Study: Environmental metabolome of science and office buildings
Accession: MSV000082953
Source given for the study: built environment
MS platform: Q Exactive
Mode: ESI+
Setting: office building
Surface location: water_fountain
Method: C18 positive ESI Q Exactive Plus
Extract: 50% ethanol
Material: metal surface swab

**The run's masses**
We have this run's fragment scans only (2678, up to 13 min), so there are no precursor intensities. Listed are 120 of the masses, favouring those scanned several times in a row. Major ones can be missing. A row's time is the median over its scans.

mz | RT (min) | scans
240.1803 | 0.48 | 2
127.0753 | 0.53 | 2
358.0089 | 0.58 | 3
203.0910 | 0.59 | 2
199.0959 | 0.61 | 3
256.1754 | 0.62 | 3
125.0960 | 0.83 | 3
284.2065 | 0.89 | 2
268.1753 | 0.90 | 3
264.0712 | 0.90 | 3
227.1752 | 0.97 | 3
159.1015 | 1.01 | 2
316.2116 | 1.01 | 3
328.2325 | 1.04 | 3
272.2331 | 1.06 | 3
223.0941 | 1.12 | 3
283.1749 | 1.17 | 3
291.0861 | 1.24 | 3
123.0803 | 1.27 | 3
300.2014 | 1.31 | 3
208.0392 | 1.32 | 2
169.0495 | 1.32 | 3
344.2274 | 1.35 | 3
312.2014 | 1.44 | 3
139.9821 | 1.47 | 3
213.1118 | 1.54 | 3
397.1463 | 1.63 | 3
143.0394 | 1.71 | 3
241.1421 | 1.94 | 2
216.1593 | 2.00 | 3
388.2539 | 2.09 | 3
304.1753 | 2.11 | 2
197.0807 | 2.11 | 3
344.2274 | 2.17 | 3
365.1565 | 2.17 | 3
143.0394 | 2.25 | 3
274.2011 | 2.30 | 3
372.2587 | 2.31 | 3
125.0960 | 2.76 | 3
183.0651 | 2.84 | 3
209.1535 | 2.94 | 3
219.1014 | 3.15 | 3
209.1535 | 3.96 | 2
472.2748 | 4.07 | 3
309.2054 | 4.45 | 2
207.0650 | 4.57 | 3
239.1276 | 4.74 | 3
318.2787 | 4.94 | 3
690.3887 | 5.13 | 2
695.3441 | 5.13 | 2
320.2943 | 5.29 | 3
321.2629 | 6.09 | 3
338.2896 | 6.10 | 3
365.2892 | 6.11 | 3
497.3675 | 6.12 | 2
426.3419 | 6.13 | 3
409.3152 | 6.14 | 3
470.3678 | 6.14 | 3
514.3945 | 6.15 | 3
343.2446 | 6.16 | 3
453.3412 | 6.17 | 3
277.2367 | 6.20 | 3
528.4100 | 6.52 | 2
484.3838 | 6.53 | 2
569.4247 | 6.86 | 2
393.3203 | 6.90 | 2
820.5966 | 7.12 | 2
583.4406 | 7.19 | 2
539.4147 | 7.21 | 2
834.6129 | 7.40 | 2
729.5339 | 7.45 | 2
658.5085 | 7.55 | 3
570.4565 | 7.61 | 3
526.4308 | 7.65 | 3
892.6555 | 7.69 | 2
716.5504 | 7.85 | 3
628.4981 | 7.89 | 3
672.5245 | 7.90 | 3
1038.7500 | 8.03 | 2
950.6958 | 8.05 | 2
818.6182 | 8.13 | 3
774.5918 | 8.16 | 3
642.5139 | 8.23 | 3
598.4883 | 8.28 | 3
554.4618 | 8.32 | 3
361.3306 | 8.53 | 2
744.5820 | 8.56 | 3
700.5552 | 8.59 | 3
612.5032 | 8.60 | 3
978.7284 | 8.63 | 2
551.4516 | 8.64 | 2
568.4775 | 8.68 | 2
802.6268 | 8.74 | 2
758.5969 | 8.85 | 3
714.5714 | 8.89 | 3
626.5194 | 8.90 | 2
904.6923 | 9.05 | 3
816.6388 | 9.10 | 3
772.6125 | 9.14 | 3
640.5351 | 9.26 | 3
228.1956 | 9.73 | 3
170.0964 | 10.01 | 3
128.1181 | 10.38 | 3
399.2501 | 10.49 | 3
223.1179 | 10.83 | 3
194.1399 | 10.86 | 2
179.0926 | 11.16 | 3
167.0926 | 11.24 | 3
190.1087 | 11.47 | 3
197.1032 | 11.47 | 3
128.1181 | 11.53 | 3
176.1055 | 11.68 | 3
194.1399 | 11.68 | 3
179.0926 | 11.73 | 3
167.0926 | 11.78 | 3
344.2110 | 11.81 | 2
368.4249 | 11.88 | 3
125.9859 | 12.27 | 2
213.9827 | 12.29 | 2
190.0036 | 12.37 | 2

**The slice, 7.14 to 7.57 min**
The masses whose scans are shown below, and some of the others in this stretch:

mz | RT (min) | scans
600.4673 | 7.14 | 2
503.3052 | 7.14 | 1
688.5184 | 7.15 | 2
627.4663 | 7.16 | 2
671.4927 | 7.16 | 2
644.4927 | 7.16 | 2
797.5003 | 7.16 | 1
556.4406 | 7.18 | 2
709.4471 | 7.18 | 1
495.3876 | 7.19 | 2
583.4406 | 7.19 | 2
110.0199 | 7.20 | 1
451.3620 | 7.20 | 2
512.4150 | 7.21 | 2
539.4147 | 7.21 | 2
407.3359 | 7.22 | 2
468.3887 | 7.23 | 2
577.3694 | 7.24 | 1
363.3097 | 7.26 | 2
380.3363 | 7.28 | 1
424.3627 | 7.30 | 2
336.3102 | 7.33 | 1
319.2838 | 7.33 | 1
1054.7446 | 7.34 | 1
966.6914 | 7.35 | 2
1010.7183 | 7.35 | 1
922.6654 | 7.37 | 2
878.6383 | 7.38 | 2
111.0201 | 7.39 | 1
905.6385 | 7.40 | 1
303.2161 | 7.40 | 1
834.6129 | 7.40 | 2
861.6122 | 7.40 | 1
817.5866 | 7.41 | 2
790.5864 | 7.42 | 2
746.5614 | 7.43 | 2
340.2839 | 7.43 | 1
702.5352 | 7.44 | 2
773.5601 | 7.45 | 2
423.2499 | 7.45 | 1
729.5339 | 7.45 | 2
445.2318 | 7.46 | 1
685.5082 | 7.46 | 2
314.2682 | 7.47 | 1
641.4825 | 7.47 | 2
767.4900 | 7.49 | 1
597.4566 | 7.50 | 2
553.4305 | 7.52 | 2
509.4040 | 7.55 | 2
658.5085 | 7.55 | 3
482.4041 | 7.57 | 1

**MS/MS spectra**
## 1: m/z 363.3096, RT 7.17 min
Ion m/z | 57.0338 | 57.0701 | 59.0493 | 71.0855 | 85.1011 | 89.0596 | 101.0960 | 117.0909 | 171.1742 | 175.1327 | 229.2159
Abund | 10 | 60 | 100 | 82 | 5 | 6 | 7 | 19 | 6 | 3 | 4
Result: Likely formula C20H42O5 ([M+H]+, ion C20H43O5+). (p = 0.96). Class: Organooxygen compounds.
Structure candidates for C20H42O5 [M+H]+, most likely first: CCCCC(CC)COCC(C)OCC(C)OCC(C)OCC(C)O: 17%; CCCCCCCCOCC(C)OCC(C)OCC(C)OCC(C)O: 14%; 3,6,9,12-Tetraoxatetracosan-1-ol, CCCCCCCCCCCCOCCOCCOCCOCCO: 7%; 2-[2-[2-(2-octoxypropoxy)propoxy]propoxy]propan-1-ol, CCCCCCCCOC(C)COC(C)COC(C)COC(C)CO: 4%; CCCCC(CC)COC(C)COC(C)COC(C)COC(C)CO: 3%; none of these: 55%
Peak assignments: 57.0338 = C3H5O+; 57.0701 = C4H9+; 59.0493 = C3H7O+; 71.0855 = C5H11+; 85.1011 = C6H13+; 101.0960 = C6H13O+; 117.0909 = C6H13O2+; 171.1742 = C11H23O+; 229.2159 = C14H29O2+

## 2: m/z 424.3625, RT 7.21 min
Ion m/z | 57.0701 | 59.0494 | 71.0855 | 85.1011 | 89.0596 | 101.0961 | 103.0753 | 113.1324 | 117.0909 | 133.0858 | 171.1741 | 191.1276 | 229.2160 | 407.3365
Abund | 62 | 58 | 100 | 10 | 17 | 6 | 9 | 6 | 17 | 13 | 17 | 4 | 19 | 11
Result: Likely formula C22H46O6 ([M+NH4]+, ion C22H50NO6+). (p = 0.99). Class: Organooxygen compounds.
Peak assignments: 57.0701 = C4H9+; 59.0494 = C3H7O+; 71.0855 = C5H11+; 85.1011 = C6H13+; 101.0961 = C6H13O+; 103.0753 = C5H11O2+; 113.1324 = C8H17+; 117.0909 = C6H13O2+; 171.1741 = C11H23O+; 191.1276 = C9H19O4+; 229.2160 = C14H29O2+; 407.3365 = C22H47O6+

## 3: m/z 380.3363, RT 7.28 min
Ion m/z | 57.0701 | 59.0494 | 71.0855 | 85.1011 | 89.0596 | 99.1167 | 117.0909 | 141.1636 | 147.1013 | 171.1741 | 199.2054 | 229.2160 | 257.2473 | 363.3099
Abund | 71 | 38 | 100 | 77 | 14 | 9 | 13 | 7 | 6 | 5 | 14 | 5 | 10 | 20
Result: Appears at about the same time as scan 1, and together they fit one molecule, C20H42O5, as [M+H]+ there and [M+NH4]+ here. [M+NH4]+ of C20H42O5; a weak lead is 2-[2-[2-[2-(5-methylundecoxy)ethoxy]ethoxy]ethoxy]ethanol, CCCCCCC(C)CCCCOCCOCCOCCOCCO or something close to it. (p = 0.50). Class: Organooxygen compounds.
Peak assignments: 57.0701 = C4H9+; 59.0494 = C3H7O+; 71.0855 = C5H11+; 85.1011 = C6H13+; 99.1167 = C7H15+; 117.0909 = C6H13O2+; 141.1636 = C10H21+; 147.1013 = C7H15O3+; 171.1741 = C11H23O+; 199.2054 = C13H27O+; 363.3099 = C20H43O5+

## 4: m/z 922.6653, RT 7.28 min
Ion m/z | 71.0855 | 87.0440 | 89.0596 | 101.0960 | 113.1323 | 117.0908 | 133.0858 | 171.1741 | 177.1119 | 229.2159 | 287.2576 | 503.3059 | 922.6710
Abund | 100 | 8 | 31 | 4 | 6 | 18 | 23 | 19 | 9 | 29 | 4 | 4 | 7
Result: Likely formula C45H92O17 ([M+NH4]+, ion C45H96NO17+). (p = 0.81). Class: Organooxygen compounds. A better scan would help confirm this.
Structure candidates for C45H92O17 [M+NH4]+, most likely first: CCCCCCCCCCCCCOCCOCCOCCOCCOCCOCCOCCOCCOCCOCCOCCOCCOCCOCCOCCOCCO: 33%; CC(C)CCCCCCCCCCOCCOCCOCCOCCOCCOCCOCCOCCOCCOCCOCCOCCOCCOCCOCCOCCO: 3%; none of these: 64%
Peak assignments: 71.0855 = C5H11+; 87.0440 = C4H7O2+; 89.0596 = C4H9O2+; 113.1323 = C8H17+; 117.0908 = C6H13O2+; 171.1741 = C11H23O+; 177.1119 = C8H17O4+; 229.2159 = C14H29O2+; 503.3059 = C22H47O12+; 922.6710 = C45H96NO17+ (precursor)

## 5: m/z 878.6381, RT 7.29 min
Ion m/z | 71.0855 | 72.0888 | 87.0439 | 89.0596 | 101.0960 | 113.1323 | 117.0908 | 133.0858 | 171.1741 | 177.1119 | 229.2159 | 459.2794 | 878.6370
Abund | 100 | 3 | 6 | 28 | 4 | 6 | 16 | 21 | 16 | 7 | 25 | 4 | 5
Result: [M+NH4]+ of C43H88O16; a weak lead is CCCCCCCCCCCCCOCCOCCOCCOCCOCCOCCOCCOCCOCCOCCOCCOCCOCCOCCOCCO or something close to it. A better scan would help confirm this. (p = 0.50).
Structure candidates for C43H88O16 [M+NH4]+, most likely first: CCCCCCCCCCCCCOCCOCCOCCOCCOCCOCCOCCOCCOCCOCCOCCOCCOCCOCCOCCO: 20%; CC(C)CCCCCCCCCCOCCOCCOCCOCCOCCOCCOCCOCCOCCOCCOCCOCCOCCOCCOCCO: 5%; none of these: 75%
Peak assignments: 71.0855 = C5H11+; 87.0439 = C4H7O2+; 89.0596 = C4H9O2+; 113.1323 = C8H17+; 117.0908 = C6H13O2+; 171.1741 = C11H23O+; 177.1119 = C8H17O4+; 229.2159 = C14H29O2+; 878.6370 = C43H92NO16+ (precursor)

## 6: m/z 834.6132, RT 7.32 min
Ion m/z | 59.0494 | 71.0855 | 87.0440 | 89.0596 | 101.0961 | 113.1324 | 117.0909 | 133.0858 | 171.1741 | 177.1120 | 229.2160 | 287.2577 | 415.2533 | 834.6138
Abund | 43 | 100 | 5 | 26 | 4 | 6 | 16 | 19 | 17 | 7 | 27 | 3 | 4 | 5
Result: [M+NH4]+ of C41H84O15; a weak lead is CCCCCCCCCCCCCOCCOCCOCCOCCOCCOCCOCCOCCOCCOCCOCCOCCOCCOCCO or something close to it. (p = 0.51). Class: Organooxygen compounds.
Structure candidates for C41H84O15 [M+NH4]+, most likely first: CCCCCCCCCCCCCOCCOCCOCCOCCOCCOCCOCCOCCOCCOCCOCCOCCOCCOCCO: 11%; CCCCCCCCOCC(C)OCC(C)OCC(C)OCC(C)OCC(C)OCCOCCOCCOCCOCCOCCOCCOCCOCCO (in silico): 6%; none of these: 83%
Peak assignments: 59.0494 = C3H7O+; 71.0855 = C5H11+; 87.0440 = C4H7O2+; 89.0596 = C4H9O2+; 101.0961 = C6H13O+; 113.1324 = C8H17+; 117.0909 = C6H13O2+; 171.1741 = C11H23O+; 177.1120 = C8H17O4+; 229.2160 = C14H29O2+; 415.2533 = C18H39O10+; 834.6138 = C41H88NO15+ (precursor)

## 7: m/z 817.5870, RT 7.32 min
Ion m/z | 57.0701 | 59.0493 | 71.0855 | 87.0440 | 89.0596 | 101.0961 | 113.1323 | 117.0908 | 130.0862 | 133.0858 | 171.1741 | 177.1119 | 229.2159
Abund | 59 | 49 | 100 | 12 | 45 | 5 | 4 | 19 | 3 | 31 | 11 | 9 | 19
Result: Elutes with scan 6, and the two masses fit one molecule, C41H84O15, as [M+NH4]+ there and [M+H]+ here. That would make the ion C41H85O15+.
Peak assignments: 57.0701 = C4H9+; 59.0493 = C3H7O+; 71.0855 = C5H11+; 87.0440 = C4H7O2+; 89.0596 = C4H9O2+; 101.0961 = C6H13O+; 113.1323 = C8H17+; 117.0908 = C6H13O2+; 171.1741 = C11H23O+; 177.1119 = C8H17O4+; 229.2159 = C14H29O2+

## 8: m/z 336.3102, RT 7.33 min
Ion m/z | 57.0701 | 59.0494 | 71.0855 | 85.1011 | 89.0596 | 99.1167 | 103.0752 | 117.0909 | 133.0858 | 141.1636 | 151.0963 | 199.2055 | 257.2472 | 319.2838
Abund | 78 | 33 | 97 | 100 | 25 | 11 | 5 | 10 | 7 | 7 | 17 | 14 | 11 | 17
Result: Likely formula C18H38O4 ([M+NH4]+, ion C18H42NO4+). (p = 0.89).
Peak assignments: 57.0701 = C4H9+; 59.0494 = C3H7O+; 71.0855 = C5H11+; 85.1011 = C6H13+; 99.1167 = C7H15+; 103.0752 = C5H11O2+; 117.0909 = C6H13O2+; 141.1636 = C10H21+; 151.0963 = C6H15O4+; 257.2472 = C16H33O2+; 319.2838 = C18H39O4+

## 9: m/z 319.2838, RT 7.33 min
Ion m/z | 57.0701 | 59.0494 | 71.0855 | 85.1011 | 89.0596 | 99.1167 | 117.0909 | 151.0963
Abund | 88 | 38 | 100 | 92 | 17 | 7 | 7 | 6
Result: Elutes with scan 8, and the two masses fit one molecule, C18H38O4, as [M+NH4]+ there and [M+H]+ here. So this ion is probably C18H39O4+.
Peak assignments: 57.0701 = C4H9+; 59.0494 = C3H7O+; 71.0855 = C5H11+; 85.1011 = C6H13+; 99.1167 = C7H15+; 117.0909 = C6H13O2+; 151.0963 = C6H15O4+

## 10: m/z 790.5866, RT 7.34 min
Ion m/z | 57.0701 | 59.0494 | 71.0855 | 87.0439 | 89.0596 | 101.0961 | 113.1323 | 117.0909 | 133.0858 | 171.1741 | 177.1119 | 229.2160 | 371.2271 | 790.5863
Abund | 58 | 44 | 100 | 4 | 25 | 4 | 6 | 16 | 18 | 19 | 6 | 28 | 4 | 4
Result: [M+NH4]+ of C39H80O14; a weak lead is CCCCCCCCCCCCCOCCOCCOCCOCCOCCOCCOCCOCCOCCOCCOCCOCCOCCO or something close to it. (p = 0.52). Class: Organooxygen compounds.
Peak assignments: 57.0701 = C4H9+; 59.0494 = C3H7O+; 71.0855 = C5H11+; 87.0439 = C4H7O2+; 89.0596 = C4H9O2+; 101.0961 = C6H13O+; 113.1323 = C8H17+; 117.0909 = C6H13O2+; 171.1741 = C11H23O+; 177.1119 = C8H17O4+; 229.2160 = C14H29O2+; 371.2271 = C16H35O9+; 790.5863 = C39H84NO14+ (precursor)

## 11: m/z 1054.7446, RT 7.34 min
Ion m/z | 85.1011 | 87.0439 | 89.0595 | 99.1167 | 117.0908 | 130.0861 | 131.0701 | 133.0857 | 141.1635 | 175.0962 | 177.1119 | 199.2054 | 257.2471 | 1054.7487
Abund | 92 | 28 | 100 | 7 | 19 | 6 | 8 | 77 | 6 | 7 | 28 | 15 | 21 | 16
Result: Ion formula probably C51H108NO20+. (p = 0.70).
Structure candidates for C51H104O20 [M+NH4]+, most likely first: CCCCCCCCCCOCC(C)OCC(C)OCC(C)OCCOCCOCCOCCOCCOCCOCCOCCOCCOCCOCCOCCOCCOCCOCCOCCO (in silico): 16%; none of these: 84%
Peak assignments: 85.1011 = C6H13+; 87.0439 = C4H7O2+; 89.0595 = C4H9O2+; 99.1167 = C7H15+; 117.0908 = C6H13O2+; 131.0701 = C6H11O3+; 141.1635 = C10H21+; 175.0962 = C8H15O4+; 177.1119 = C8H17O4+; 199.2054 = C13H27O+; 257.2471 = C16H33O2+; 1054.7487 = C51H108NO20+ (precursor)

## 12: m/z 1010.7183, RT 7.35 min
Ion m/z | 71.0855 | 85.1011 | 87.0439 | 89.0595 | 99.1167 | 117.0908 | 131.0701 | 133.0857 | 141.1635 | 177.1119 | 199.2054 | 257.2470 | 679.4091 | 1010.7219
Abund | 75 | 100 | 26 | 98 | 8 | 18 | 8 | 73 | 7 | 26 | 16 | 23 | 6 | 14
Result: Likely formula C49H100O19 ([M+NH4]+, ion C49H104NO19+). (p = 0.86). Class: Organooxygen compounds.
Structure candidates for C49H100O19 [M+NH4]+, most likely first: CCCCCCCCCCOCC(C)OCC(C)OCC(C)OCCOCCOCCOCCOCCOCCOCCOCCOCCOCCOCCOCCOCCOCCOCCO (in silico): 16%; CCCCCCCCCCCCCOCCOCCOCCOCCOCCOCCOCCOCCOCCOCCOCCOCCOCCOCCOCCOCCOCCOCCO: 4%; CC(C)CCCCCCCCCCOCCOCCOCCOCCOCCOCCOCCOCCOCCOCCOCCOCCOCCOCCOCCOCCOCCOCCO: 3%; none of these: 77%
Peak assignments: 71.0855 = C5H11+; 85.1011 = C6H13+; 87.0439 = C4H7O2+; 89.0595 = C4H9O2+; 99.1167 = C7H15+; 117.0908 = C6H13O2+; 131.0701 = C6H11O3+; 141.1635 = C10H21+; 177.1119 = C8H17O4+; 199.2054 = C13H27O+; 257.2470 = C16H33O2+; 679.4091 = C30H63O16+; 1010.7219 = C49H104NO19+ (precursor)

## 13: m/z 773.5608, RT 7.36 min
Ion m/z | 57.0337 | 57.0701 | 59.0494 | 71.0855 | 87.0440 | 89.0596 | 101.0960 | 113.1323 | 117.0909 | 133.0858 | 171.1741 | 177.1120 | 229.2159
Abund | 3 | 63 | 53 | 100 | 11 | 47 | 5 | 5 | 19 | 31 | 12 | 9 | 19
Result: Appears at about the same time as scan 10, and the two masses fit one molecule, C39H80O14, as [M+NH4]+ there and [M+H]+ here. So this ion is probably C39H81O14+.
Peak assignments: 57.0701 = C4H9+; 59.0494 = C3H7O+; 71.0855 = C5H11+; 87.0440 = C4H7O2+; 89.0596 = C4H9O2+; 101.0960 = C6H13O+; 113.1323 = C8H17+; 117.0909 = C6H13O2+; 171.1741 = C11H23O+; 177.1120 = C8H17O4+; 229.2159 = C14H29O2+

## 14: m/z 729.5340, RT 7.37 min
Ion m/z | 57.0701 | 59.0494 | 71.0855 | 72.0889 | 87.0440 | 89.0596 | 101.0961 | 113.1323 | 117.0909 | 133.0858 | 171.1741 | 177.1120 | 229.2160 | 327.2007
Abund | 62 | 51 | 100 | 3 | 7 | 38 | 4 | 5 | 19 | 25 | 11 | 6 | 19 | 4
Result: Ion formula probably C37H77O13+. (p = 0.52).
Structure candidates for C37H76O13 [M+H]+, most likely first: CCCCCCCCCCCCCOCCOCCOCCOCCOCCOCCOCCOCCOCCOCCOCCOCCO: 26%; CCCCCCC(CCCCC)COCCOCCOCCOCCOCCOCCOCCOCCOCCOCCOCCOCCO: 3%; none of these: 71%
Peak assignments: 57.0701 = C4H9+; 59.0494 = C3H7O+; 71.0855 = C5H11+; 87.0440 = C4H7O2+; 89.0596 = C4H9O2+; 101.0961 = C6H13O+; 113.1323 = C8H17+; 117.0909 = C6H13O2+; 171.1741 = C11H23O+; 177.1120 = C8H17O4+; 229.2160 = C14H29O2+

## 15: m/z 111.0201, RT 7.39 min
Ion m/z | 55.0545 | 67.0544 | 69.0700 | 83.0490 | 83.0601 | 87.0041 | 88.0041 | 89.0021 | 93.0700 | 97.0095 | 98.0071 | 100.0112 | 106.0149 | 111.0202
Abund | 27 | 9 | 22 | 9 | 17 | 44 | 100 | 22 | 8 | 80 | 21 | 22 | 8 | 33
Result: No confident match or formula.

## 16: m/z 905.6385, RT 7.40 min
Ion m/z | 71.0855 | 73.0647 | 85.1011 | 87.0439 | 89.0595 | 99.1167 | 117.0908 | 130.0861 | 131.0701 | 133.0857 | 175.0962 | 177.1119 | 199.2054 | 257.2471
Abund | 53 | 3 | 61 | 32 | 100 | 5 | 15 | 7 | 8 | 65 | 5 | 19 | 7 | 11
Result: Elutes with scan 4, and together they fit one molecule, C45H92O17, as [M+NH4]+ there and [M+H]+ here. That would make the ion C45H93O17+.
Peak assignments: 71.0855 = C5H11+; 85.1011 = C6H13+; 87.0439 = C4H7O2+; 89.0595 = C4H9O2+; 99.1167 = C7H15+; 117.0908 = C6H13O2+; 131.0701 = C6H11O3+; 175.0962 = C8H15O4+; 177.1119 = C8H17O4+; 199.2054 = C13H27O+; 257.2471 = C16H33O2+

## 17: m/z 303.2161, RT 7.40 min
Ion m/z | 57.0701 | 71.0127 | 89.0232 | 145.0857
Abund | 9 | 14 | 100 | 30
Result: [M+H]+ of C16H30O5; best candidate, uncertain: dibutyl 2-butoxybutanedioate, CCCCOC(=O)CC(OCCCC)C(=O)OCCCC. (p = 0.60).
Structure candidates for C16H30O5 [M+H]+, most likely first: dibutyl 2-butoxybutanedioate, CCCCOC(=O)CC(OCCCC)C(=O)OCCCC: 60%; bis(2-methylpropyl) 2-(2-methylpropoxy)butanedioate, CC(C)COC(=O)CC(OCC(C)C)C(=O)OCC(C)C: 9%; none of these: 31%
Peak assignments: 57.0701 = C4H9+; 71.0127 = C3H3O2+; 89.0232 = C3H5O3+; 145.0857 = C7H13O3+

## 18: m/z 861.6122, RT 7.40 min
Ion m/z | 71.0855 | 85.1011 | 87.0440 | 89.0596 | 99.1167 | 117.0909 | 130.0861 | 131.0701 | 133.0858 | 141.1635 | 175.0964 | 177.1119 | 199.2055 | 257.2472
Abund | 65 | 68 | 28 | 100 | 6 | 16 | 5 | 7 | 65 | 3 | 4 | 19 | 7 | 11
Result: Appears at about the same time as scan 5, and the two masses fit one molecule, C43H88O16, as [M+NH4]+ there and [M+H]+ here. [M+H]+ of C43H88O16; a weak lead is CCCCCCCCCCCCCOCCOCCOCCOCCOCCOCCOCCOCCOCCOCCOCCOCCOCCOCCOCCO or something close to it. (p = 0.56). Class: Organooxygen compounds.
Peak assignments: 71.0855 = C5H11+; 85.1011 = C6H13+; 87.0440 = C4H7O2+; 89.0596 = C4H9O2+; 99.1167 = C7H15+; 117.0909 = C6H13O2+; 131.0701 = C6H11O3+; 175.0964 = C8H15O4+; 177.1119 = C8H17O4+; 199.2055 = C13H27O+; 257.2472 = C16H33O2+

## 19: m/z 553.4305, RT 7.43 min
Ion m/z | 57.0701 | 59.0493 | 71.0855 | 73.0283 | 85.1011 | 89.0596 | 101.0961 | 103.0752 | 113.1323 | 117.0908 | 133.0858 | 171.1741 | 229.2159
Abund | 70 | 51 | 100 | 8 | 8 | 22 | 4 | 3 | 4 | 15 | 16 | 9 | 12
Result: Ion formula probably C29H61O9+. (p = 0.77). Class: Organooxygen compounds.
Peak assignments: 57.0701 = C4H9+; 59.0493 = C3H7O+; 71.0855 = C5H11+; 73.0283 = C3H5O2+; 85.1011 = C6H13+; 89.0596 = C4H9O2+; 113.1323 = C8H17+; 117.0908 = C6H13O2+; 171.1741 = C11H23O+; 229.2159 = C14H29O2+

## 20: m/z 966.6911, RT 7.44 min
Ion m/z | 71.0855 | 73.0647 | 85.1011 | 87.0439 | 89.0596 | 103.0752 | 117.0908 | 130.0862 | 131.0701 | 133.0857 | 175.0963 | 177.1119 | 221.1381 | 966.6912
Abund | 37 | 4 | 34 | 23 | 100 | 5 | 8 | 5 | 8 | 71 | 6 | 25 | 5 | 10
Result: [M+NH4]+ of C47H96O18; a weak lead is CCCCCCCCCCCCCOCCOCCOCCOCCOCCOCCOCCOCCOCCOCCOCCOCCOCCOCCOCCOCCOCCO or something close to it. (p = 0.51).
Structure candidates for C47H96O18 [M+NH4]+, most likely first: CCCCCCCCCCCCCOCCOCCOCCOCCOCCOCCOCCOCCOCCOCCOCCOCCOCCOCCOCCOCCOCCO: 28%; CC(C)CCCCCCCCCCOCCOCCOCCOCCOCCOCCOCCOCCOCCOCCOCCOCCOCCOCCOCCOCCOCCO: 15%; none of these: 57%
Peak assignments: 71.0855 = C5H11+; 73.0647 = C4H9O+; 85.1011 = C6H13+; 87.0439 = C4H7O2+; 89.0596 = C4H9O2+; 103.0752 = C5H11O2+; 117.0908 = C6H13O2+; 131.0701 = C6H11O3+; 175.0963 = C8H15O4+; 177.1119 = C8H17O4+; 221.1381 = C10H21O5+; 966.6912 = C47H100NO18+ (precursor)

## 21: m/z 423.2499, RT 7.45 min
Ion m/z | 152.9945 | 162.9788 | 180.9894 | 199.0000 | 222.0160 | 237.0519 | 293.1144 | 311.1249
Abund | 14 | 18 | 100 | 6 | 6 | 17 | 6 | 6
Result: Likely dibutyl 2-dibutoxyphosphorylbutanedioate, CCCCOC(=O)CC(C(=O)OCCCC)P(=O)(OCCCC)OCCCC (C20H39O7P, [M+H]+). (p = 0.75).
Structure candidates for C20H39O7P [M+H]+, most likely first: dibutyl 2-dibutoxyphosphorylbutanedioate, CCCCOC(=O)CC(C(=O)OCCCC)P(=O)(OCCCC)OCCCC: 75%; none of these: 25%
Peak assignments: 152.9945 = C3H6O5P+; 162.9788 = C4H4O5P+; 180.9894 = C4H6O6P+; 199.0000 = C4H8O7P+; 237.0519 = C8H14O6P+; 293.1144 = C12H22O6P+; 311.1249 = C12H24O7P+

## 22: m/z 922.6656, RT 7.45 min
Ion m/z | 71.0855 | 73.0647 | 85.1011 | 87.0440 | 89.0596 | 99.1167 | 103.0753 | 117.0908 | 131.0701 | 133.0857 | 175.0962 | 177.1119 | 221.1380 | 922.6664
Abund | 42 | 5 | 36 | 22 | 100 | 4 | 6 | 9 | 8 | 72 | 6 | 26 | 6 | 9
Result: Likely formula C45H92O17 ([M+NH4]+, ion C45H96NO17+). (p = 0.85). Class: Organooxygen compounds.
Structure candidates for C45H92O17 [M+NH4]+, most likely first: CCCCCCCCCCCCCOCCOCCOCCOCCOCCOCCOCCOCCOCCOCCOCCOCCOCCOCCOCCOCCO: 41%; CC(C)CCCCCCCCCCOCCOCCOCCOCCOCCOCCOCCOCCOCCOCCOCCOCCOCCOCCOCCOCCO: 3%; none of these: 56%
Peak assignments: 71.0855 = C5H11+; 73.0647 = C4H9O+; 85.1011 = C6H13+; 87.0440 = C4H7O2+; 89.0596 = C4H9O2+; 99.1167 = C7H15+; 103.0753 = C5H11O2+; 117.0908 = C6H13O2+; 131.0701 = C6H11O3+; 175.0962 = C8H15O4+; 177.1119 = C8H17O4+; 221.1380 = C10H21O5+; 922.6664 = C45H96NO17+ (precursor)

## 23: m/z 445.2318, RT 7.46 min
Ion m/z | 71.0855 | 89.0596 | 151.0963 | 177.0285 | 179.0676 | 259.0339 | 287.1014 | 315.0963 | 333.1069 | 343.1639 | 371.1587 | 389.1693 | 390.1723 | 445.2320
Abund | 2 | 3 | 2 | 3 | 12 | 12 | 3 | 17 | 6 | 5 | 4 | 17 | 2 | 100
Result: Comes out with scan 21, and together they fit one molecule, C20H39O7P, as [M+H]+ there and [M+Na]+ here. [M+Na]+ of C20H39O7P; best candidate, uncertain: dibutyl 2-dibutoxyphosphorylbutanedioate, CCCCOC(=O)CC(C(=O)OCCCC)P(=O)(OCCCC)OCCCC. (p = 0.53). Class: Organic phosphonic acids and derivatives.
Structure candidates for C20H39O7P [M+Na]+, most likely first: dibutyl 2-dibutoxyphosphorylbutanedioate, CCCCOC(=O)CC(C(=O)OCCCC)P(=O)(OCCCC)OCCCC: 53%; CC(C)COC(=O)CC(C(=O)OCC(C)C)P(=O)(OCC(C)C)OCC(C)C (in silico): 6%; none of these: 41%
Peak assignments: 71.0855 = C5H11+; 89.0596 = C4H9O2+; 151.0963 = C6H15O4+; 177.0285 = C4H11NaO4P+; 179.0676 = C8H12NaO3+; 259.0339 = C8H13NaO6P+; 287.1014 = C11H21NaO5P+; 315.0963 = C12H21NaO6P+; 333.1069 = C12H23NaO7P+; 343.1639 = C15H29NaO5P+; 371.1587 = C16H29NaO6P+; 389.1693 = C16H31NaO7P+; 445.2320 = C20H39NaO7P+ (precursor)

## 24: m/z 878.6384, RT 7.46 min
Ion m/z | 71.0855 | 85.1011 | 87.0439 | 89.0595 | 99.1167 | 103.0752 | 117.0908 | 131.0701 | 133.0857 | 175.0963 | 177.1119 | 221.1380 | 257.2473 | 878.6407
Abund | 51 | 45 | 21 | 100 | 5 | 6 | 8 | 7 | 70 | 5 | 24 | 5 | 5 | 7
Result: [M+NH4]+ of C43H88O16; a weak lead is CCCCCCCCCCCCCOCCOCCOCCOCCOCCOCCOCCOCCOCCOCCOCCOCCOCCOCCOCCO or something close to it. (p = 0.51).
Structure candidates for C43H88O16 [M+NH4]+, most likely first: CCCCCCCCCCCCCOCCOCCOCCOCCOCCOCCOCCOCCOCCOCCOCCOCCOCCOCCOCCO: 28%; CC(C)CCCCCCCCCCOCCOCCOCCOCCOCCOCCOCCOCCOCCOCCOCCOCCOCCOCCOCCO: 7%; none of these: 65%
Peak assignments: 71.0855 = C5H11+; 85.1011 = C6H13+; 87.0439 = C4H7O2+; 89.0595 = C4H9O2+; 99.1167 = C7H15+; 103.0752 = C5H11O2+; 117.0908 = C6H13O2+; 131.0701 = C6H11O3+; 175.0963 = C8H15O4+; 177.1119 = C8H17O4+; 221.1380 = C10H21O5+; 257.2473 = C16H33O2+; 878.6407 = C43H92NO16+ (precursor)

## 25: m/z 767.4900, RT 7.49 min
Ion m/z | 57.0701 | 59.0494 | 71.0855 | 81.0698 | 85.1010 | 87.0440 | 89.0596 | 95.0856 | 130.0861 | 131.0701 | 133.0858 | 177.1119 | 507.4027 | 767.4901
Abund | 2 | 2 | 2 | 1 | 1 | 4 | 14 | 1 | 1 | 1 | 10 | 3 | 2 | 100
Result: Ion formula probably C37H76KO13+. This ion alone may not settle the call. (p = 0.69).
Peak assignments: 57.0701 = C4H9+; 59.0494 = C3H7O+; 71.0855 = C5H11+; 81.0698 = C6H9+; 85.1010 = C6H13+; 87.0440 = C4H7O2+; 89.0596 = C4H9O2+; 95.0856 = C7H11+; 131.0701 = C6H11O3+; 177.1119 = C8H17O4+; 767.4901 = C37H76KO13+ (precursor)

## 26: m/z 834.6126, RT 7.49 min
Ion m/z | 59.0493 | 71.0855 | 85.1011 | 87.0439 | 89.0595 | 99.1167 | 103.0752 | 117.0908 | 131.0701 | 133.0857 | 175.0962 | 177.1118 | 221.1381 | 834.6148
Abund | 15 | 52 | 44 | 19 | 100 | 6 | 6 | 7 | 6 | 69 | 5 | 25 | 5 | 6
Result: [M+NH4]+ of C41H84O15; a weak lead is CCCCCCCCCCCCCOCCOCCOCCOCCOCCOCCOCCOCCOCCOCCOCCOCCOCCOCCO or something close to it. (p = 0.52). Class: Organooxygen compounds.
Structure candidates for C41H84O15 [M+NH4]+, most likely first: CCCCCCCCCCCCCOCCOCCOCCOCCOCCOCCOCCOCCOCCOCCOCCOCCOCCOCCO: 15%; CCCCCCCCCCOCC(C)OCC(C)OCC(C)OCCOCCOCCOCCOCCOCCOCCOCCOCCOCCOCCO (in silico): 10%; none of these: 75%
Peak assignments: 59.0493 = C3H7O+; 71.0855 = C5H11+; 85.1011 = C6H13+; 87.0439 = C4H7O2+; 89.0595 = C4H9O2+; 99.1167 = C7H15+; 103.0752 = C5H11O2+; 117.0908 = C6H13O2+; 131.0701 = C6H11O3+; 175.0962 = C8H15O4+; 177.1118 = C8H17O4+; 221.1381 = C10H21O5+; 834.6148 = C41H88NO15+ (precursor)

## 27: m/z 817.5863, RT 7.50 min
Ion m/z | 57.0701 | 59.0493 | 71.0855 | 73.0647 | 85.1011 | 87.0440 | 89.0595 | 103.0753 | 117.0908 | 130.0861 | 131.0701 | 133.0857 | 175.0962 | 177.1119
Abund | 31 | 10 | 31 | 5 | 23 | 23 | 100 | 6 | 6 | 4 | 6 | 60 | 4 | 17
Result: Elutes with scan 6, and together they fit one molecule, C41H84O15, as [M+NH4]+ there and [M+H]+ here. That would make the ion C41H85O15+.
Peak assignments: 57.0701 = C4H9+; 59.0493 = C3H7O+; 71.0855 = C5H11+; 73.0647 = C4H9O+; 85.1011 = C6H13+; 87.0440 = C4H7O2+; 89.0595 = C4H9O2+; 103.0753 = C5H11O2+; 117.0908 = C6H13O2+; 131.0701 = C6H11O3+; 177.1119 = C8H17O4+

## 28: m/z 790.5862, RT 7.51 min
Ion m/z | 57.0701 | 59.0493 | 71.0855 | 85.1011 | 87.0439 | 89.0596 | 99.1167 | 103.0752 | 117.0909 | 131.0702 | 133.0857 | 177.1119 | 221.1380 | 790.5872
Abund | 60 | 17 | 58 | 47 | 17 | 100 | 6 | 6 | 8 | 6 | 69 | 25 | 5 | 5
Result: Likely formula C39H80O14 ([M+NH4]+, ion C39H84NO14+). (p = 0.89). Class: Organooxygen compounds.
Structure candidates for C39H80O14 [M+NH4]+, most likely first: CCCCCCCCCCCCCOCCOCCOCCOCCOCCOCCOCCOCCOCCOCCOCCOCCOCCO: 26%; CC(C)CCCCCCCCCCOCCOCCOCCOCCOCCOCCOCCOCCOCCOCCOCCOCCOCCO: 5%; none of these: 69%
Peak assignments: 57.0701 = C4H9+; 59.0493 = C3H7O+; 71.0855 = C5H11+; 85.1011 = C6H13+; 87.0439 = C4H7O2+; 89.0596 = C4H9O2+; 99.1167 = C7H15+; 103.0752 = C5H11O2+; 117.0909 = C6H13O2+; 131.0702 = C6H11O3+; 177.1119 = C8H17O4+; 221.1380 = C10H21O5+; 790.5872 = C39H84NO14+ (precursor)

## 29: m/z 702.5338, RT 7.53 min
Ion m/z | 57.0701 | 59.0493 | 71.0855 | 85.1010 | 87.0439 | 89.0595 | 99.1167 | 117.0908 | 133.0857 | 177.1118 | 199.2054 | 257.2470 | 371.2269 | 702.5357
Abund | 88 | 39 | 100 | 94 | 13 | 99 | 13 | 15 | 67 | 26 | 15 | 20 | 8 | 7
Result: Likely formula C35H72O12 ([M+NH4]+, ion C35H76NO12+). (p = 0.78). Class: Organooxygen compounds.
Structure candidates for C35H72O12 [M+NH4]+, most likely first: CCCCCCCCCCOCC(C)OCC(C)OCC(C)OCCOCCOCCOCCOCCOCCOCCOCCO (in silico): 15%; CCCCCCCCCCCCCOCCOCCOCCOCCOCCOCCOCCOCCOCCOCCOCCO: 4%; none of these: 81%
Peak assignments: 57.0701 = C4H9+; 59.0493 = C3H7O+; 71.0855 = C5H11+; 85.1010 = C6H13+; 87.0439 = C4H7O2+; 89.0595 = C4H9O2+; 99.1167 = C7H15+; 117.0908 = C6H13O2+; 177.1118 = C8H17O4+; 199.2054 = C13H27O+; 257.2470 = C16H33O2+; 371.2269 = C16H35O9+; 702.5357 = C35H76NO12+ (precursor)

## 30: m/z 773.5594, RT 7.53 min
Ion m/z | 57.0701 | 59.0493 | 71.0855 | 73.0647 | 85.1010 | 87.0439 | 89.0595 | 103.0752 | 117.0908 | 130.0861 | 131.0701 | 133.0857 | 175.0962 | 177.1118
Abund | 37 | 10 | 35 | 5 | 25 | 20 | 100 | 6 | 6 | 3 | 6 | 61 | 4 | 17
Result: Appears at about the same time as scan 10, and the two masses fit one molecule, C39H80O14, as [M+NH4]+ there and [M+H]+ here. The ion is then C39H81O14+.
Peak assignments: 57.0701 = C4H9+; 59.0493 = C3H7O+; 71.0855 = C5H11+; 73.0647 = C4H9O+; 85.1010 = C6H13+; 87.0439 = C4H7O2+; 89.0595 = C4H9O2+; 103.0752 = C5H11O2+; 117.0908 = C6H13O2+; 131.0701 = C6H11O3+; 177.1118 = C8H17O4+

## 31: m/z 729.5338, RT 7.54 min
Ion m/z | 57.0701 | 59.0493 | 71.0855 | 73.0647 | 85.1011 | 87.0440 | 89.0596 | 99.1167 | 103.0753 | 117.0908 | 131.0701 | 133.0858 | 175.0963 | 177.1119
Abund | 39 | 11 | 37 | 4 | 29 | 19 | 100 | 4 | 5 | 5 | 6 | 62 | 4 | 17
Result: Composition C37H77O13+; not identified further. (p = 0.99). Class: Organooxygen compounds.
Peak assignments: 57.0701 = C4H9+; 59.0493 = C3H7O+; 71.0855 = C5H11+; 73.0647 = C4H9O+; 85.1011 = C6H13+; 87.0440 = C4H7O2+; 89.0596 = C4H9O2+; 99.1167 = C7H15+; 103.0753 = C5H11O2+; 117.0908 = C6H13O2+; 131.0701 = C6H11O3+; 177.1119 = C8H17O4+

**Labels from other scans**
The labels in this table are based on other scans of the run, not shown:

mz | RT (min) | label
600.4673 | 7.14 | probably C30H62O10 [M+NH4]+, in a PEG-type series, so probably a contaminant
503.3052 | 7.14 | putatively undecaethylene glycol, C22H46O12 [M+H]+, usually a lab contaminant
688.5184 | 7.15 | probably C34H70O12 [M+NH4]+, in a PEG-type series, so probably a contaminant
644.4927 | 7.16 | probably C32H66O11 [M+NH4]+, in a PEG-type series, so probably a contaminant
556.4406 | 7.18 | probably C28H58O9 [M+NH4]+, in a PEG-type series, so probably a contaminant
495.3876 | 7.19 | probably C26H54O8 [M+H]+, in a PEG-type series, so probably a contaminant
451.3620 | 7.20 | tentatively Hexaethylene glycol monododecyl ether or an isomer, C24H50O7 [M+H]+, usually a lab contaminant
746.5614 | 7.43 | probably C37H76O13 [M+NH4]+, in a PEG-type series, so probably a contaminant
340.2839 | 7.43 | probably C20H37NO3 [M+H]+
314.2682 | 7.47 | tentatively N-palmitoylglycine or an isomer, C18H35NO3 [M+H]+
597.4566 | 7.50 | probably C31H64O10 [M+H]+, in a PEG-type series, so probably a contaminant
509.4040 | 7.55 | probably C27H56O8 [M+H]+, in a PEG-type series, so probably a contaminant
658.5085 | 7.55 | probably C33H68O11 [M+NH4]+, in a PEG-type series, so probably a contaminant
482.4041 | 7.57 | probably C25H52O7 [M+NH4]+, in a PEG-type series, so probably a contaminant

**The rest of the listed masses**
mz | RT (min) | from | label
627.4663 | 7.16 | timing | probably [M+H]+ of the molecule that gives 644.4927 (C32H66O11), in a PEG-type series, so probably a contaminant
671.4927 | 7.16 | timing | probably [M+H]+ of the molecule that gives 688.5184 (C34H70O12), in a PEG-type series, so probably a contaminant
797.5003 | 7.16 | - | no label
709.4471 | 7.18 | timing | probably [M+K]+ of the molecule that gives 688.5184 (C34H70O12), in a PEG-type series, so probably a contaminant
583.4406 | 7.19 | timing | probably [M+H]+ of the molecule that gives 600.4673 (C30H62O10), in a PEG-type series, so probably a contaminant
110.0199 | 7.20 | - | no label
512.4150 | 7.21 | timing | probably [M+NH4]+ of the molecule that gives 495.3876 (C26H54O8), in a PEG-type series, so probably a contaminant
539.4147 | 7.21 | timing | probably [M+H]+ of the molecule that gives 556.4406 (C28H58O9), in a PEG-type series, so probably a contaminant
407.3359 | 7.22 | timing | probably [M+H]+ of the molecule that gives 424.3627 (C22H46O6), in a PEG-type series, so probably a contaminant
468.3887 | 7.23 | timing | probably [M+NH4]+ of the molecule that gives 451.3620 (tentatively Hexaethylene glycol monododecyl ether or an isomer), usually a lab contaminant
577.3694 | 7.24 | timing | probably [M+K]+ of the molecule that gives 556.4406 (C28H58O9), in a PEG-type series, so probably a contaminant
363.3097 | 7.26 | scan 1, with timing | probably [M+H]+ of the molecule that gives 380.3363 (C20H42O5), usually a lab contaminant
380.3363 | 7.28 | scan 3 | tentatively 2-[2-[2-[2-(5-methylundecoxy)ethoxy]ethoxy]ethoxy]ethanol or an isomer, C20H42O5 [M+NH4]+, usually a lab contaminant
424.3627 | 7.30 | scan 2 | probably C22H46O6 [M+NH4]+, in a PEG-type series, so probably a contaminant
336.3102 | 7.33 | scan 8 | probably C18H38O4 [M+NH4]+
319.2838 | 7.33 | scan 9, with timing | probably [M+H]+ of the molecule that gives 336.3102 (C18H38O4)
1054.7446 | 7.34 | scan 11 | tentatively C51H108NO20+, in a PEG-type series, so probably a contaminant
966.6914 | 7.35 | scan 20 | tentatively CCCCCCCCCCCCCOCCOCCOCCOCCOCCOCCOCCOCCOCCOCCOCCOCCOCCOCCOCCOCCOCCO or an isomer, C47H96O18 [M+NH4]+, usually a lab contaminant
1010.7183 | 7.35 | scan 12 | probably C49H100O19 [M+NH4]+, in a PEG-type series, so probably a contaminant
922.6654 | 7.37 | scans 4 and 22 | probably C45H92O17 [M+NH4]+, in a PEG-type series, so probably a contaminant
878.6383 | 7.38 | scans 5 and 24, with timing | probably [M+NH4]+ of the molecule that gives 861.6122 (C43H88O16), usually a lab contaminant
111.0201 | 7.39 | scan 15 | no label
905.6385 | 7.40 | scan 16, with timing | probably [M+H]+ of the molecule that gives 922.6654 (C45H92O17), in a PEG-type series, so probably a contaminant
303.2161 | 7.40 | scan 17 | tentatively dibutyl 2-butoxybutanedioate, C16H30O5 [M+H]+, usually a lab contaminant
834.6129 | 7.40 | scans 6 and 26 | tentatively CCCCCCCCCCCCCOCCOCCOCCOCCOCCOCCOCCOCCOCCOCCOCCOCCOCCOCCO or an isomer, C41H84O15 [M+NH4]+, usually a lab contaminant
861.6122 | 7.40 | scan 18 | tentatively CCCCCCCCCCCCCOCCOCCOCCOCCOCCOCCOCCOCCOCCOCCOCCOCCOCCOCCOCCO or an isomer, C43H88O16 [M+H]+, usually a lab contaminant
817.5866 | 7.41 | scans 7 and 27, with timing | probably [M+H]+ of the molecule that gives 834.6129 (C41H84O15), usually a lab contaminant
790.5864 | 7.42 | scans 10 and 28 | tentatively CCCCCCCCCCCCCOCCOCCOCCOCCOCCOCCOCCOCCOCCOCCOCCOCCOCCO or an isomer, C39H80O14 [M+NH4]+, usually a lab contaminant
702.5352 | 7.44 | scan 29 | probably C35H72O12 [M+NH4]+, in a PEG-type series, so probably a contaminant
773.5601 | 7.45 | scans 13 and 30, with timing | probably [M+H]+ of the molecule that gives 790.5864 (C39H80O14), usually a lab contaminant
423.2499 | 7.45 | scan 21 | likely dibutyl 2-dibutoxyphosphorylbutanedioate, C20H39O7P [M+H]+, usually a lab contaminant
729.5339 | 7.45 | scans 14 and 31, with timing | probably [M+H]+ of the molecule that gives 746.5614 (C37H76O13), in a PEG-type series, so probably a contaminant
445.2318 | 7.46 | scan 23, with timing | probably [M+Na]+ of the molecule that gives 423.2499 (likely dibutyl 2-dibutoxyphosphorylbutanedioate), usually a lab contaminant
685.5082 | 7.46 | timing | probably [M+H]+ of the molecule that gives 702.5352 (C35H72O12), in a PEG-type series, so probably a contaminant
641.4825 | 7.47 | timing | probably [M+H]+ of the molecule that gives 658.5085 (C33H68O11), in a PEG-type series, so probably a contaminant
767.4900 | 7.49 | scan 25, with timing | probably [M+K]+ of the molecule that gives 746.5614 (C37H76O13), in a PEG-type series, so probably a contaminant
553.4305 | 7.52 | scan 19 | tentatively C29H61O9+, in a PEG-type series, so probably a contaminant

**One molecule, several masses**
- At 7.14 min, 2 masses probably come from one molecule, C30H62O10, in a PEG-type series, so probably a contaminant: 600.4673 [M+NH4]+ and 583.4406 [M+H]+.
- At 7.15 min, 3 masses probably come from one molecule, C34H70O12, in a PEG-type series, so probably a contaminant: 688.5184 [M+NH4]+, 671.4927 [M+H]+ and 709.4471 [M+K]+.
- At 7.16 min, 2 masses probably come from one molecule, C32H66O11, in a PEG-type series, so probably a contaminant: 644.4927 [M+NH4]+ and 627.4663 [M+H]+.
- At 7.18 min, 3 masses probably come from one molecule, C28H58O9, in a PEG-type series, so probably a contaminant: 556.4406 [M+NH4]+, 539.4147 [M+H]+ and 577.3694 [M+K]+.
- At 7.19 min, 2 masses probably come from one molecule, C26H54O8, in a PEG-type series, so probably a contaminant: 495.3876 [M+H]+ and 512.4150 [M+NH4]+.
- At 7.20 min, 2 masses probably come from one molecule, tentatively Hexaethylene glycol monododecyl ether or an isomer (C24H50O7), usually a lab contaminant: 451.3620 [M+H]+ and 468.3887 [M+NH4]+.
- At 7.28 min, 2 masses probably come from one molecule, tentatively 2-[2-[2-[2-(5-methylundecoxy)ethoxy]ethoxy]ethoxy]ethanol or an isomer (C20H42O5), usually a lab contaminant: 380.3363 [M+NH4]+ and 363.3097 [M+H]+.
- At 7.30 min, 2 masses probably come from one molecule, C22H46O6, in a PEG-type series, so probably a contaminant: 424.3627 [M+NH4]+ and 407.3359 [M+H]+.
- At 7.33 min, 2 masses probably come from one molecule, C18H38O4: 336.3102 [M+NH4]+ and 319.2838 [M+H]+.
- At 7.37 min, 2 masses probably come from one molecule, C45H92O17, in a PEG-type series, so probably a contaminant: 922.6654 [M+NH4]+ and 905.6385 [M+H]+.
- At 7.40 min, 2 masses probably come from one molecule, tentatively CCCCCCCCCCCCCOCCOCCOCCOCCOCCOCCOCCOCCOCCOCCOCCOCCOCCOCCO or an isomer (C41H84O15), usually a lab contaminant: 834.6129 [M+NH4]+ and 817.5866 [M+H]+.
- At 7.40 min, 2 masses probably come from one molecule, tentatively CCCCCCCCCCCCCOCCOCCOCCOCCOCCOCCOCCOCCOCCOCCOCCOCCOCCOCCOCCO or an isomer (C43H88O16), usually a lab contaminant: 861.6122 [M+H]+ and 878.6383 [M+NH4]+.
- At 7.42 min, 2 masses probably come from one molecule, tentatively CCCCCCCCCCCCCOCCOCCOCCOCCOCCOCCOCCOCCOCCOCCOCCOCCOCCO or an isomer (C39H80O14), usually a lab contaminant: 790.5864 [M+NH4]+ and 773.5601 [M+H]+.
- At 7.43 min, 3 masses probably come from one molecule, C37H76O13, in a PEG-type series, so probably a contaminant: 746.5614 [M+NH4]+, 729.5339 [M+H]+ and 767.4900 [M+K]+.
- At 7.44 min, 2 masses probably come from one molecule, C35H72O12, in a PEG-type series, so probably a contaminant: 702.5352 [M+NH4]+ and 685.5082 [M+H]+.
- At 7.45 min, 2 masses probably come from one molecule, likely dibutyl 2-dibutoxyphosphorylbutanedioate (C20H39O7P), usually a lab contaminant: 423.2499 [M+H]+ and 445.2318 [M+Na]+.
- At 7.55 min, 2 masses probably come from one molecule, C33H68O11, in a PEG-type series, so probably a contaminant: 658.5085 [M+NH4]+ and 641.4825 [M+H]+.